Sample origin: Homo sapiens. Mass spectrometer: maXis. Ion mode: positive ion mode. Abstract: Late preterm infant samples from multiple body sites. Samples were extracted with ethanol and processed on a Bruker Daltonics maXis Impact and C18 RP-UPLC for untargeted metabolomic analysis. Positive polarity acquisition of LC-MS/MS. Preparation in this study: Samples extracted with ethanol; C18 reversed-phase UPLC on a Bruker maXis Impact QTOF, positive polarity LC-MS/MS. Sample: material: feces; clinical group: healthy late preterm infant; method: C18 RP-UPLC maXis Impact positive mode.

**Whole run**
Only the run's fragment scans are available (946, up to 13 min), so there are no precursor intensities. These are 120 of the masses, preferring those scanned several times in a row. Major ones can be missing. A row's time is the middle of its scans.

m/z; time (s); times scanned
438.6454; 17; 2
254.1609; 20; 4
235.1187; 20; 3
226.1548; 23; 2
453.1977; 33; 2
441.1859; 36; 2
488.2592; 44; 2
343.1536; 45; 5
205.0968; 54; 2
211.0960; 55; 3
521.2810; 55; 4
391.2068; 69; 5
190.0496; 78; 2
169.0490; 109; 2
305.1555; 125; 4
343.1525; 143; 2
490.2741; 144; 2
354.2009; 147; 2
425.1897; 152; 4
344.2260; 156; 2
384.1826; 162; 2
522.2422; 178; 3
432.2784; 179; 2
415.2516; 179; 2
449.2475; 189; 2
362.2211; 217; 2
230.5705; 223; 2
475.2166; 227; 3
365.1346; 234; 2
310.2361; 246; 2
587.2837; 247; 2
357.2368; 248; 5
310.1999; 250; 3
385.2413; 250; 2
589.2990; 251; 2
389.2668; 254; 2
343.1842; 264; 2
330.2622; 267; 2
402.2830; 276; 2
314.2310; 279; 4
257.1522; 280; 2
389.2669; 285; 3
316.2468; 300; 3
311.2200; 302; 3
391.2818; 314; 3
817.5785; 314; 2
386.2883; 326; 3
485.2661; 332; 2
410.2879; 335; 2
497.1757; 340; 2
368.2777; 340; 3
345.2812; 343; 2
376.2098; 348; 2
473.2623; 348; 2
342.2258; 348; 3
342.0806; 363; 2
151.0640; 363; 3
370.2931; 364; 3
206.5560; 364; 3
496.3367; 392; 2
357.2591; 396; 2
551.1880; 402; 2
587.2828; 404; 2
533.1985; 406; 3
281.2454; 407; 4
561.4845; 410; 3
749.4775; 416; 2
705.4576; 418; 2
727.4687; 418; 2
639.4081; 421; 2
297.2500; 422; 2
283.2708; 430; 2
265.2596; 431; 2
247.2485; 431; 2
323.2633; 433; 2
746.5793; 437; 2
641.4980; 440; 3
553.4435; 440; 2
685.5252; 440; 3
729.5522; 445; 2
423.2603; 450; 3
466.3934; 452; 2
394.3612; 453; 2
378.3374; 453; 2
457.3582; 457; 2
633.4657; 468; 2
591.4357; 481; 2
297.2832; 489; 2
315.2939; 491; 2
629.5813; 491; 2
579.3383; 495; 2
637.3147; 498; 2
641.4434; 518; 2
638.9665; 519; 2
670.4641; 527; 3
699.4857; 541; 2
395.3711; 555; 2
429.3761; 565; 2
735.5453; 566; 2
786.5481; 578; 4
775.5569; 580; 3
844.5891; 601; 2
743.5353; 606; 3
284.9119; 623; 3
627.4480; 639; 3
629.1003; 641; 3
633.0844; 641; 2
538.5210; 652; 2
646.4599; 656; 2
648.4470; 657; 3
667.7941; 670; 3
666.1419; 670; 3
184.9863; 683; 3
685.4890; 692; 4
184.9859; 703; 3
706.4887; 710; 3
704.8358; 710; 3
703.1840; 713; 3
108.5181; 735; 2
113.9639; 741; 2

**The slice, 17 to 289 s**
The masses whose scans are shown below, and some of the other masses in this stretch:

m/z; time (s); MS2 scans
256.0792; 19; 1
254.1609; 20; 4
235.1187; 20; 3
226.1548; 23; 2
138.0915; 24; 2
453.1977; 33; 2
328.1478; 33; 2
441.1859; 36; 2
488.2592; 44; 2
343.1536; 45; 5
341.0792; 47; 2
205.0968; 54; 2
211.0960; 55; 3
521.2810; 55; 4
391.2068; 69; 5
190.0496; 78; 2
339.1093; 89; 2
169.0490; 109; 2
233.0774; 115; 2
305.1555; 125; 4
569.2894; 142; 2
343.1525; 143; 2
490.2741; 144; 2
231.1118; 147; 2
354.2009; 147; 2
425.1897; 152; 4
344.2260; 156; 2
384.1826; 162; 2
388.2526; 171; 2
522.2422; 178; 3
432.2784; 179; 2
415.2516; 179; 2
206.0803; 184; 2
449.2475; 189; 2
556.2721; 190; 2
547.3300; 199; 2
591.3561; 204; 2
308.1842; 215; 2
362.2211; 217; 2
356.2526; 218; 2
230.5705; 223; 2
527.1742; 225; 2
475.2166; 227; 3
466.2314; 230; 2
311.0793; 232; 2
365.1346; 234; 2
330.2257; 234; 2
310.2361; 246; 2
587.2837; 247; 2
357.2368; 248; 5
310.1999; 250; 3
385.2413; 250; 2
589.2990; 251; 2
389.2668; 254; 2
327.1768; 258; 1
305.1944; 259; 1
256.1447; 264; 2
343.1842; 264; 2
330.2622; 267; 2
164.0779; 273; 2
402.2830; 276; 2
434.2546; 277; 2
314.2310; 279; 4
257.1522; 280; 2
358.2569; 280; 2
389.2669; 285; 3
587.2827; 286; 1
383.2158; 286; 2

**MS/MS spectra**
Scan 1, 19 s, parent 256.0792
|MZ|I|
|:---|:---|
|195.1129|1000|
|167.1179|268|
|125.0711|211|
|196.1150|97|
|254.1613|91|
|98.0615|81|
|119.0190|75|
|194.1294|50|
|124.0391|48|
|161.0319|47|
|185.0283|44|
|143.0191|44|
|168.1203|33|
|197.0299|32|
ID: Small ions: 125.0711 C6H9N2O+.

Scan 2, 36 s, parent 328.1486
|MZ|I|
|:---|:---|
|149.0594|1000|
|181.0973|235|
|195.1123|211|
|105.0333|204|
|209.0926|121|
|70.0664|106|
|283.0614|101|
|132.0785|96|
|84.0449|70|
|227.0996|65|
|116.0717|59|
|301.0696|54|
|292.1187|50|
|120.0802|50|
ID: Small ions: 84.0449 C4H6NO+. Formula candidates: C14H22N3O6+ 0.34.

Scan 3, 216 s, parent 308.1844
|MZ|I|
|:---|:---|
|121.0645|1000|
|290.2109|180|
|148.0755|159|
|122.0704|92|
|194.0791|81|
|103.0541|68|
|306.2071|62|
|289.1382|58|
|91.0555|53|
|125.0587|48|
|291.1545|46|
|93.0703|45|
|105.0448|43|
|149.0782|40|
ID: C17H26NO4+; most likely C17H25NO4 as [M+H]+. No structure assigned. This scan alone may not settle the call.
Peaks:
148.0755 = C9H10NO+
125.0587 = C7H9O2+
121.0645 = C8H9O+
103.0541 = C8H7+
93.0703 = C7H9+
Possible structures for C17H25NO4 [M+H]+ (probability):
O=C(O)CCCCCCCC(=O)NCCc1ccc(O)cc1 (in silico), p=9%
Tyr-C8:0, CCCCCCCC(=O)NC(Cc1ccc(O)cc1)C(=O)O, p=3%
other, p=88%

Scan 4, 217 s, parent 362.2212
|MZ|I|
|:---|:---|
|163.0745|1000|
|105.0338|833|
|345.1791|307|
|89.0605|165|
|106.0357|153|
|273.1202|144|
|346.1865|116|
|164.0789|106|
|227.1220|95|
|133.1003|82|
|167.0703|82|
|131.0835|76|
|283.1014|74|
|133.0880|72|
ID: Small ions: 133.1003 C10H13+.

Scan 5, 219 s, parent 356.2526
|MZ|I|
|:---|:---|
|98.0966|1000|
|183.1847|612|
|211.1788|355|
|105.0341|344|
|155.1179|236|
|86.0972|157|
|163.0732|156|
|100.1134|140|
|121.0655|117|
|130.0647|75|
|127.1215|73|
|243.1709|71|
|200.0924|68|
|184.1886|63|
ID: Tentative composition C18H34N3O4+.
Peaks:
243.1709 = C12H23N2O3+
211.1788 = C12H23N2O+
183.1847 = C11H23N2+
163.0732 = C8H9N3O+•
155.1179 = C8H15N2O+
130.0647 = C9H8N+
127.1215 = C7H15N2+
105.0341 = C7H5O+
98.0966 = C6H12N+

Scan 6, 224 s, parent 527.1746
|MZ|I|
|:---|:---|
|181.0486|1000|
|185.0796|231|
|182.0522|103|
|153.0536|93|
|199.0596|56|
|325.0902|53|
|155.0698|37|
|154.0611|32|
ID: Tentatively COc1cc(C(=O)OCC2OC(Oc3cc(OC)c(OC)c(OC)c3)C(O)C(O)C2O)cc(OC)c1O or a related isomer (C24H30O13, [M+H]+). Class: Tannins.
Peaks:
325.0902 = C15H17O8+
199.0596 = C9H11O5+
185.0796 = C9H13O4+
181.0486 = C9H9O4+
153.0536 = C8H9O3+
Possible structures for C24H30O13 [M+H]+ (probability):
COc1cc(C(=O)OCC2OC(Oc3cc(OC)c(OC)c(OC)c3)C(O)C(O)C2O)cc(OC)c1O, p=12%
COc1cc(OC)c(OC2OC(COC(=O)c3cc(OC)c(O)c(OC)c3)C(O)C(O)C2O)c(OC)c1 (in silico), p=4%
other, p=84%

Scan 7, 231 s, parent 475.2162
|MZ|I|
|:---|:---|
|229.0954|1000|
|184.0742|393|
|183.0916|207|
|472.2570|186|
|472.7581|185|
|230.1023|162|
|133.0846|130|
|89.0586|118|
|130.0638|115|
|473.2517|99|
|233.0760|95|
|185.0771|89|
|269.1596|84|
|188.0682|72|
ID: Small ions: 89.0586 C4H9O2+.

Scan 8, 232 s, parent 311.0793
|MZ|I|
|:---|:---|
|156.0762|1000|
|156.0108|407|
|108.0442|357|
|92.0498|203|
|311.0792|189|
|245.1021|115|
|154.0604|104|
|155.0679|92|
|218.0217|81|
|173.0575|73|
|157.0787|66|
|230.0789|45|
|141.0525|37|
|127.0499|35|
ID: Likely Sulfadimethoxine, COc1cc(NS(=O)(=O)c2ccc(N)cc2)nc(OC)n1 (C12H14N4O4S, [M+H]+). Class: Benzene and substituted derivatives.
Peaks:
311.0792 = C12H15N4O4S+ (precursor)
245.1021 = C12H13N4O2+ (loss of H2O2S)
218.0217 = C6H8N3O4S+ (*S(=O)(=O)Nc1cc(OC)nc(OC)n1)
156.0762 = C6H10N3O2+ (*Nc1cc(OC)nc(OC)n1)
156.0108 = C6H6NO2S+ (*S(=O)(=O)c1ccc(N)cc1)
154.0604 = C6H8N3O2+ (*Nc1cc(OC)nc(OC)n1)
108.0442 = C6H6NO+
92.0498 = C6H6N+ (*c1ccc(N)cc1)
Possible structures for C12H14N4O4S [M+H]+ (probability):
Sulfadimethoxine, COc1cc(NS(=O)(=O)c2ccc(N)cc2)nc(OC)n1, p=79%
sulphamoprine, COc1cc(OC)nc(NS(=O)(=O)c2ccc(N)cc2)n1, p=9%
Sulfadoxine, COc1ncnc(NS(=O)(=O)c2ccc(N)cc2)c1OC, p=5%
other, p=7%

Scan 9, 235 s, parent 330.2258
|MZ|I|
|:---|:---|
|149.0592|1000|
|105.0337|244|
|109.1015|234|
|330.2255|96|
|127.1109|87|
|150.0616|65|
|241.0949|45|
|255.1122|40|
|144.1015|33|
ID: Tentative composition C17H32NO5+.
Peaks:
330.2255 = C17H32NO5+ (precursor)
149.0592 = C9H9O2+
127.1109 = C8H15O+
109.1015 = C8H13+
105.0337 = C7H5O+

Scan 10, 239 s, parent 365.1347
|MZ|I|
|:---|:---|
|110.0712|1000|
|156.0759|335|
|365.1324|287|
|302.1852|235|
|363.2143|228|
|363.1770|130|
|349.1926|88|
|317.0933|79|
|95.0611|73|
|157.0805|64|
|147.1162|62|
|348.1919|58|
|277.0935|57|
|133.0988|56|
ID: Tentative composition C20H22NaO5+. This scan alone may not settle the call.
Peaks:
365.1324 = C20H22NaO5+ (precursor)
147.1162 = C11H15+

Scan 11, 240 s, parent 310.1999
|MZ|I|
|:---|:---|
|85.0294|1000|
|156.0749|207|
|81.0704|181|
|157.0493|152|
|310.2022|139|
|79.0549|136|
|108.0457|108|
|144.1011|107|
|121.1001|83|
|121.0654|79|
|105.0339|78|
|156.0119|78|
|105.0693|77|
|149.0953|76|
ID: Composition C17H28NO4+; not identified further.

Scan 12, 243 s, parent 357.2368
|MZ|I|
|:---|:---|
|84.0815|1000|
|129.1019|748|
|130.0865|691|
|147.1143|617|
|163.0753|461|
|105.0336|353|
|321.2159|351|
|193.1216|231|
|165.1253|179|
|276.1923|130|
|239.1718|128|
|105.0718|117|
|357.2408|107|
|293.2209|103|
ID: C18H33N2O5+; most likely C18H32N2O5 as [M+H]+. No structure assigned.
Peaks:
357.2408 = C18H33N2O5+ (precursor)
321.2159 = C18H29N2O3+ (loss of 2 H2O)
293.2209 = C17H29N2O2+ (loss of CH2O2 + H2O)
193.1216 = C12H17O2+
163.0753 = C10H11O2+
130.0865 = C6H12NO2+
129.1019 = C6H13N2O+
105.0336 = C7H5O+

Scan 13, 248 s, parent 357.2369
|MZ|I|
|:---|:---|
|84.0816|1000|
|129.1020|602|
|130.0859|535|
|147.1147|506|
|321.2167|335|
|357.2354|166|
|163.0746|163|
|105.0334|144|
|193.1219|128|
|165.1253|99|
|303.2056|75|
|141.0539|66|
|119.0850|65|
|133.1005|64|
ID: C18H33N2O5+; most likely C18H32N2O5 as [M+H]+. No structure assigned. Class: Carboxylic acids and derivatives.
Peaks:
357.2354 = C18H33N2O5+ (precursor)
321.2167 = C18H29N2O3+ (loss of 2 H2O)
303.2056 = C18H27N2O2+ (loss of 3 H2O)
193.1219 = C12H17O2+
163.0746 = C10H11O2+
141.0539 = C7H9O3+
133.1005 = C10H13+
130.0859 = C6H12NO2+
129.1020 = C6H13N2O+
119.0850 = C9H11+
105.0334 = C7H5O+

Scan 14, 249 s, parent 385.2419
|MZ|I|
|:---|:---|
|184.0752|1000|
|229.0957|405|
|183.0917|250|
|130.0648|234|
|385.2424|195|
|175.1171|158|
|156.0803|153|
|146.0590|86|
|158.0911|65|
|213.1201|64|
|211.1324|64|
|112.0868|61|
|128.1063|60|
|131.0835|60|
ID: Small ions: 158.0911 C6H12N3O2+, 156.0803 C11H10N+, 130.0648 C9H8N+.

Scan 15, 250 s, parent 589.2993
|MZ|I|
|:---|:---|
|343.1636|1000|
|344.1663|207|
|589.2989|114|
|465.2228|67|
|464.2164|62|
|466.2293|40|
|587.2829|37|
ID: Tentatively C=CC1=C(C)C(CC2=NC(=Cc3[nH]c(CC4NC(=O)C(C)=C4CC)c(C)c3CCC(=O)O)C(CCC(=O)O)=C2C)NC1=O (C33H40N4O6, [M+H]+).
Peaks:
589.2989 = C33H41N4O6+ (precursor)
466.2293 = C26H32N3O5+
465.2228 = C28H33O6+
464.2164 = C26H30N3O5+
343.1636 = C19H23N2O4+
Possible structures for C33H40N4O6 [M+H]+ (probability):
C=CC1=C(C)C(CC2=NC(=Cc3[nH]c(CC4NC(=O)C(C)=C4CC)c(C)c3CCC(=O)O)C(CCC(=O)O)=C2C)NC1=O, p=59%
other, p=41%

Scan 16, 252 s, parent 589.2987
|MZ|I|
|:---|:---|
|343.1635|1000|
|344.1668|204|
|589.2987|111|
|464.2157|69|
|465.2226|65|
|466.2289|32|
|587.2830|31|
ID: Tentatively C=CC1=C(C)C(CC2=NC(=Cc3[nH]c(CC4NC(=O)C(C)=C4CC)c(C)c3CCC(=O)O)C(CCC(=O)O)=C2C)NC1=O (C33H40N4O6, [M+H]+). Class: Tetrapyrroles and derivatives.
Peaks:
589.2987 = C33H41N4O6+ (precursor)
465.2226 = C28H33O6+
464.2157 = C26H30N3O5+
343.1635 = C19H23N2O4+
Possible structures for C33H40N4O6 [M+H]+ (probability):
C=CC1=C(C)C(CC2=NC(=Cc3[nH]c(CC4NC(=O)C(C)=C4CC)c(C)c3CCC(=O)O)C(CCC(=O)O)=C2C)NC1=O, p=59%
other, p=41%

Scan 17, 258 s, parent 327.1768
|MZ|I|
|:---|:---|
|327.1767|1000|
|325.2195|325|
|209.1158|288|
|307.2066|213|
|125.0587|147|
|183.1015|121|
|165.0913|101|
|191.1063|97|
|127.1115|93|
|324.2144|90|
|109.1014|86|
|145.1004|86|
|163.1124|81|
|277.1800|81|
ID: Small ions: 145.1004 C11H13+, 127.1115 C8H15O+, 109.1014 C8H13+.

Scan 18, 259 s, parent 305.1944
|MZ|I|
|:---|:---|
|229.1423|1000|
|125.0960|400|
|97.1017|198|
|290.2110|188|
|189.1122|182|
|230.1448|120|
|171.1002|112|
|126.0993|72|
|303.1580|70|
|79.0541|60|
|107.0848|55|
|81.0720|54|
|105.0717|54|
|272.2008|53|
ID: C15H29O6+; most likely C15H28O6 as [M+H]+. No structure assigned.
Peaks:
229.1423 = C12H21O4+ (loss of C3H8O2)
189.1122 = C9H17O4+
171.1002 = C9H15O3+
125.0960 = C8H13O+
107.0848 = C8H11+
97.1017 = C7H13+
79.0541 = C6H7+
Possible structures for C15H28O6 [M+H]+ (probability):
bis(3-hydroxypropyl) nonanedioate, O=C(CCCCCCCC(=O)OCCCO)OCCCO, p=23%
bis(2-hydroxypropyl) nonanedioate, CC(O)COC(=O)CCCCCCCC(=O)OCC(C)O, p=19%
9-[2-(2-hydroxypropoxy)propoxy]-9-oxononanoic acid, CC(O)COC(C)COC(=O)CCCCCCCC(=O)O, p=11%
9-[2-(2-ethoxyethoxy)ethoxy]-9-oxononanoic acid, CCOCCOCCOC(=O)CCCCCCCC(=O)O, p=4%
bis(2-methoxyethyl) nonanedioate, COCCOC(=O)CCCCCCCC(=O)OCCOC, p=3%
other, p=40%

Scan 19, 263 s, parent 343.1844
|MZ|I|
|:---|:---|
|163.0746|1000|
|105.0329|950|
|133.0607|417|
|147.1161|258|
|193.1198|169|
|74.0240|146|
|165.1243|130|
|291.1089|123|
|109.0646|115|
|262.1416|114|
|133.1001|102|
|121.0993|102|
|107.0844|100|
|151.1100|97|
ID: Tentative composition C14H32O7P+. This spectrum alone may not be enough to confirm it.
Peaks:
163.0746 = C10H11O2+
147.1161 = C11H15+
133.1001 = C10H13+
109.0646 = C7H9O+
107.0844 = C8H11+
105.0329 = C7H5O+
Possible structures for C14H31O7P [M+H]+ (probability):
bis(2-butoxyethyl) 2-hydroxyethyl phosphate, CCCCOCCOP(=O)(OCCO)OCCOCCCC, p=10%
other, p=90%

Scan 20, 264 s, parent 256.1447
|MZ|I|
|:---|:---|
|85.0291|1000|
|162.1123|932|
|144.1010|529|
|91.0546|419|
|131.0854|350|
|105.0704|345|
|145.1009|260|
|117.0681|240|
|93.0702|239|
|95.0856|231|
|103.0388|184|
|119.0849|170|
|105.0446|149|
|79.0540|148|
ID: Small ions: 145.1009 C11H13+, 131.0854 C10H11+, 119.0849 C9H11+, 105.0704 C8H9+, 105.0446 C6H5N2+, 95.0856 C7H11+, 93.0702 C7H9+, 91.0546 C7H7+, 79.0540 C6H7+.

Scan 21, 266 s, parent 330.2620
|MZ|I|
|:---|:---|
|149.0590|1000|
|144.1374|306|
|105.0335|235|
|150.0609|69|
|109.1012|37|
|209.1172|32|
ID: Tentative composition C18H36NO4+.
Peaks:
149.0590 = C9H9O2+
144.1374 = C8H18NO+
105.0335 = C7H5O+

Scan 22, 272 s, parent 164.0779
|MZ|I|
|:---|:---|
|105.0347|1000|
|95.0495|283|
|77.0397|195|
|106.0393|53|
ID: Composition C10H11O2+; not identified further. The selected precursor is its M+1 isotope peak.

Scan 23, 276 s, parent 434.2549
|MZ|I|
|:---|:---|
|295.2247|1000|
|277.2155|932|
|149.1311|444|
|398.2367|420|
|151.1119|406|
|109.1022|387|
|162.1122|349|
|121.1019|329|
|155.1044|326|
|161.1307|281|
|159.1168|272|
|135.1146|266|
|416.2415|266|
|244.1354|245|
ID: C21H40NO6S+; most likely C21H39NO6S as [M+H]+. No structure assigned.
Peaks:
398.2367 = C21H36NO4S+ (loss of 2 H2O)
295.2247 = C18H31O3+
277.2155 = C18H29O2+
244.1354 = C12H22NO2S+
162.1122 = C7H16NO3+
159.1168 = C12H15+
151.1119 = C10H15O+
149.1311 = C11H17+

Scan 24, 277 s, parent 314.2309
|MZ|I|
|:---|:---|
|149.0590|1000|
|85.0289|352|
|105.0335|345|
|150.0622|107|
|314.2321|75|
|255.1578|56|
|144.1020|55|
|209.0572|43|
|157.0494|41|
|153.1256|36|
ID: Composition C17H32NO4+; not identified further. This scan alone may not settle the call.
Peaks:
314.2321 = C17H32NO4+ (precursor)
255.1578 = C14H23O4+ (loss of C3H9N)
157.0494 = C7H9O4+
149.0590 = C9H9O2+
144.1020 = C7H14NO2+
105.0335 = C7H5O+
85.0289 = C4H5O2+

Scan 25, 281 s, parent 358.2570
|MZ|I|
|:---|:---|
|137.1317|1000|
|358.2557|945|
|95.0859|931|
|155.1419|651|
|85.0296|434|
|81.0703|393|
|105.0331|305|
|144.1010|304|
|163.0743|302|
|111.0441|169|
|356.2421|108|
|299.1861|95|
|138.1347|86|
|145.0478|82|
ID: C19H36NO5+; most likely C19H35NO5 as [M+H]+. No structure assigned.
Peaks:
358.2557 = C19H36NO5+ (precursor)
299.1861 = C16H27O5+ (loss of C3H9N)
163.0743 = C10H11O2+
155.1419 = C10H19O+
144.1010 = C7H14NO2+
137.1317 = C10H17+
111.0441 = C6H7O2+
105.0331 = C7H5O+
95.0859 = C7H11+
81.0703 = C6H9+

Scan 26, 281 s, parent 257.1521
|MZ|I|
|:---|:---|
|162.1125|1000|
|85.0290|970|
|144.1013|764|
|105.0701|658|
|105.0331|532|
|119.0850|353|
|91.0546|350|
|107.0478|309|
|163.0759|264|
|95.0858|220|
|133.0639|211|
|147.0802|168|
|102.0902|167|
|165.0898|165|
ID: Composition C17H21O2+; not identified further. This scan alone may not settle the call.
Peaks:
165.0898 = C10H13O2+ (loss of C7H8)
163.0759 = C10H11O2+ (loss of C7H10)
147.0802 = C10H11O+
133.0639 = C9H9O+
119.0850 = C9H11+
107.0478 = C7H7O+
105.0701 = C8H9+
105.0331 = C7H5O+
95.0858 = C7H11+
91.0546 = C7H7+
85.0290 = C4H5O2+

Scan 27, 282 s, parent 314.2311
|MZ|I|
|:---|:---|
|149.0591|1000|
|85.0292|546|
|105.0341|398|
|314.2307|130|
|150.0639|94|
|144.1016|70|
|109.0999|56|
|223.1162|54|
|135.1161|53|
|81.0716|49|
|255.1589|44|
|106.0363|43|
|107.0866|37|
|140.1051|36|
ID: CAR 10:1, C17H31NO4, [M+H]+; acylcarnitine by its class-specific fragments. The chain is known only by its carbons and double bonds.
Peaks:
314.2307 = C17H32NO4+ (precursor)
255.1589 = C14H23O4+ (loss of C3H9N)
149.0591 = C9H9O2+
144.1016 = C7H14NO2+
135.1161 = C10H15+
109.0999 = C8H13+
105.0341 = C7H5O+

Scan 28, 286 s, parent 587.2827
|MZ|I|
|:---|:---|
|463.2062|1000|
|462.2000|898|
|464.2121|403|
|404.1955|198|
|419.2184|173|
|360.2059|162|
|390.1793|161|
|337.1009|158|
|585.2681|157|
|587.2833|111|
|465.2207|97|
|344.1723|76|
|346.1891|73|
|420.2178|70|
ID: C33H39N4O6+; most likely C33H38N4O6 as [M+H]+. No structure assigned. Class: Tetrapyrroles and derivatives.
Peaks:
587.2833 = C33H39N4O6+ (precursor)
463.2062 = C26H29N3O5+•
462.2000 = C26H28N3O5+
404.1955 = C24H26N3O3+
390.1793 = C23H24N3O3+
360.2059 = C23H26N3O+
346.1891 = C22H24N3O+
Possible structures for C33H38N4O6 [M+H]+ (probability):
C=CC1=C(C)C(=O)NC1=CC1=NC(=Cc2[nH]c(CC3NC(=O)C(CC)=C3C)c(C)c2CCC(=O)O)C(CCC(=O)O)=C1C (in silico), p=12%
other, p=88%

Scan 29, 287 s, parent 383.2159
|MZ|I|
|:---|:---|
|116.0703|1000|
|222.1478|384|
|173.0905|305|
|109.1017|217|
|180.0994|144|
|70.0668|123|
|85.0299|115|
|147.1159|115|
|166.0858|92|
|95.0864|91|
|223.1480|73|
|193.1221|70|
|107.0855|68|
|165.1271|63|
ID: C19H31N2O6+; most likely C19H30N2O6 as [M+H]+. No structure assigned. Class: Carboxylic acids and derivatives.
Peaks:
223.1480 = C17H19+
222.1478 = C13H20NO2+
193.1221 = C12H17O2+
173.0905 = C7H13N2O3+
166.0858 = C9H12NO2+
165.1271 = C11H17O+
147.1159 = C11H15+
116.0703 = C5H10NO2+
109.1017 = C8H13+
107.0855 = C8H11+

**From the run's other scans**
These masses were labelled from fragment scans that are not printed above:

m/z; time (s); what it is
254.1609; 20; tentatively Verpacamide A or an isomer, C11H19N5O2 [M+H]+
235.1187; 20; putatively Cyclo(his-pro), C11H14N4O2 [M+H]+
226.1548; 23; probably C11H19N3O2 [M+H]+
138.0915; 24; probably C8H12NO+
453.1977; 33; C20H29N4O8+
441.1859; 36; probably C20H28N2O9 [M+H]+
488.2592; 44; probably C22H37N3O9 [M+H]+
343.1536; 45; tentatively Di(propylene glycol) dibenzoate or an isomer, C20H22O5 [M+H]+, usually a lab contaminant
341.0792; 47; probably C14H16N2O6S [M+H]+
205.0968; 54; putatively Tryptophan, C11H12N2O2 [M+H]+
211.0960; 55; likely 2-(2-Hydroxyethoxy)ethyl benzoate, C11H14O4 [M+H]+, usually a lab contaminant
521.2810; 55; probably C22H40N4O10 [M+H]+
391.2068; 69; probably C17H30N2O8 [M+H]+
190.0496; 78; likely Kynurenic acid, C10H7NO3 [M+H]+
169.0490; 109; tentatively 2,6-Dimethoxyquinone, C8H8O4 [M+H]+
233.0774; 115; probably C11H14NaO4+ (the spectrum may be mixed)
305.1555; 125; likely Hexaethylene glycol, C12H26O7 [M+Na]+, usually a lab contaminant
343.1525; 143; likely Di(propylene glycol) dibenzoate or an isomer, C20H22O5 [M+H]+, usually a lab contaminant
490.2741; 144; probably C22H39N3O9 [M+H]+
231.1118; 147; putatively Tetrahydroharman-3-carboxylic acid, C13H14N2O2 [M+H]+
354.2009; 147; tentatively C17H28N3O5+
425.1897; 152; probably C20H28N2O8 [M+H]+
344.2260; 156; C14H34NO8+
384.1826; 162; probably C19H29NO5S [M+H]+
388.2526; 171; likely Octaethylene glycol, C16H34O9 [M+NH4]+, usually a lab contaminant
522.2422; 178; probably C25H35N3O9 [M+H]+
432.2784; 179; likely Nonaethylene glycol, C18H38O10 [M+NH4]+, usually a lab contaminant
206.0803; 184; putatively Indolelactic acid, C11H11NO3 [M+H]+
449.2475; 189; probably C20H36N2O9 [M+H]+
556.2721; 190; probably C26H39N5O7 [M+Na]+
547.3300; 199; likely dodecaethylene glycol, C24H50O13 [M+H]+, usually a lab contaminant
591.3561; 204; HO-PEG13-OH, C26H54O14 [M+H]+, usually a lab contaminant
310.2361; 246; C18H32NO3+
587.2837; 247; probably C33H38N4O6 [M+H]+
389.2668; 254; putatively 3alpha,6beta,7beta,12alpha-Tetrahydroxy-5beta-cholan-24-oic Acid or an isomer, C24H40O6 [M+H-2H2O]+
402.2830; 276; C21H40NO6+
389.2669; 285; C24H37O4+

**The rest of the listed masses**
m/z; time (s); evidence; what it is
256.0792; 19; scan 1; unassigned
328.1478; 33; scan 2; unassigned
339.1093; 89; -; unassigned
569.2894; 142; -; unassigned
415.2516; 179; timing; probably [M+H]+ of the molecule that gives 432.2784 (likely Nonaethylene glycol), usually a lab contaminant
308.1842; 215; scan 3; probably C17H25NO4 [M+H]+
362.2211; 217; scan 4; unassigned
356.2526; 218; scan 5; tentatively C18H34N3O4+
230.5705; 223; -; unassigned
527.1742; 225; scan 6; tentatively COc1cc(C(=O)OCC2OC(Oc3cc(OC)c(OC)c(OC)c3)C(O)C(O)C2O)cc(OC)c1O or an isomer, C24H30O13 [M+H]+
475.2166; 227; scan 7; unassigned
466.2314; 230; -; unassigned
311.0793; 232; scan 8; likely Sulfadimethoxine, C12H14N4O4S [M+H]+, often an added standard
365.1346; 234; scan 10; tentatively C20H22NaO5+
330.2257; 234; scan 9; tentatively C17H32NO5+
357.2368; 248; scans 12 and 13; probably C18H32N2O5 [M+H]+
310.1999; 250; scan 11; probably C17H28NO4+
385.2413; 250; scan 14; unassigned
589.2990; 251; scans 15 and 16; tentatively C=CC1=C(C)C(CC2=NC(=Cc3[nH]c(CC4NC(=O)C(C)=C4CC)c(C)c3CCC(=O)O)C(CCC(=O)O)=C2C)NC1=O, C33H40N4O6 [M+H]+
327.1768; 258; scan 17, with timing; probably [M+Na]+ of the molecule that gives 305.1944 (C15H28O6)
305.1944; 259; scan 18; probably C15H28O6 [M+H]+
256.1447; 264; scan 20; unassigned
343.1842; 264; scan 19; tentatively C14H32O7P+
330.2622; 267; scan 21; tentatively C18H36NO4+
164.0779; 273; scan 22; perhaps an isotope peak of C10H11O2+
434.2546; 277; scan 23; probably C21H39NO6S [M+H]+
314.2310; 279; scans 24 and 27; CAR 10:1, C17H31NO4 [M+H]+
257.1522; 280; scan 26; probably C17H21O2+
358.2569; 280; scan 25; probably C19H35NO5 [M+H]+
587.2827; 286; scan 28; probably C33H38N4O6 [M+H]+
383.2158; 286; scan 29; probably C19H30N2O6 [M+H]+

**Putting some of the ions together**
- At 179 s, 2 masses probably come from one molecule, likely Nonaethylene glycol (C18H38O10), usually a lab contaminant: 432.2784 [M+NH4]+ and 415.2516 [M+H]+.
- At 259 s, 2 masses probably come from one molecule, C15H28O6: 305.1944 [M+H]+ and 327.1768 [M+Na]+.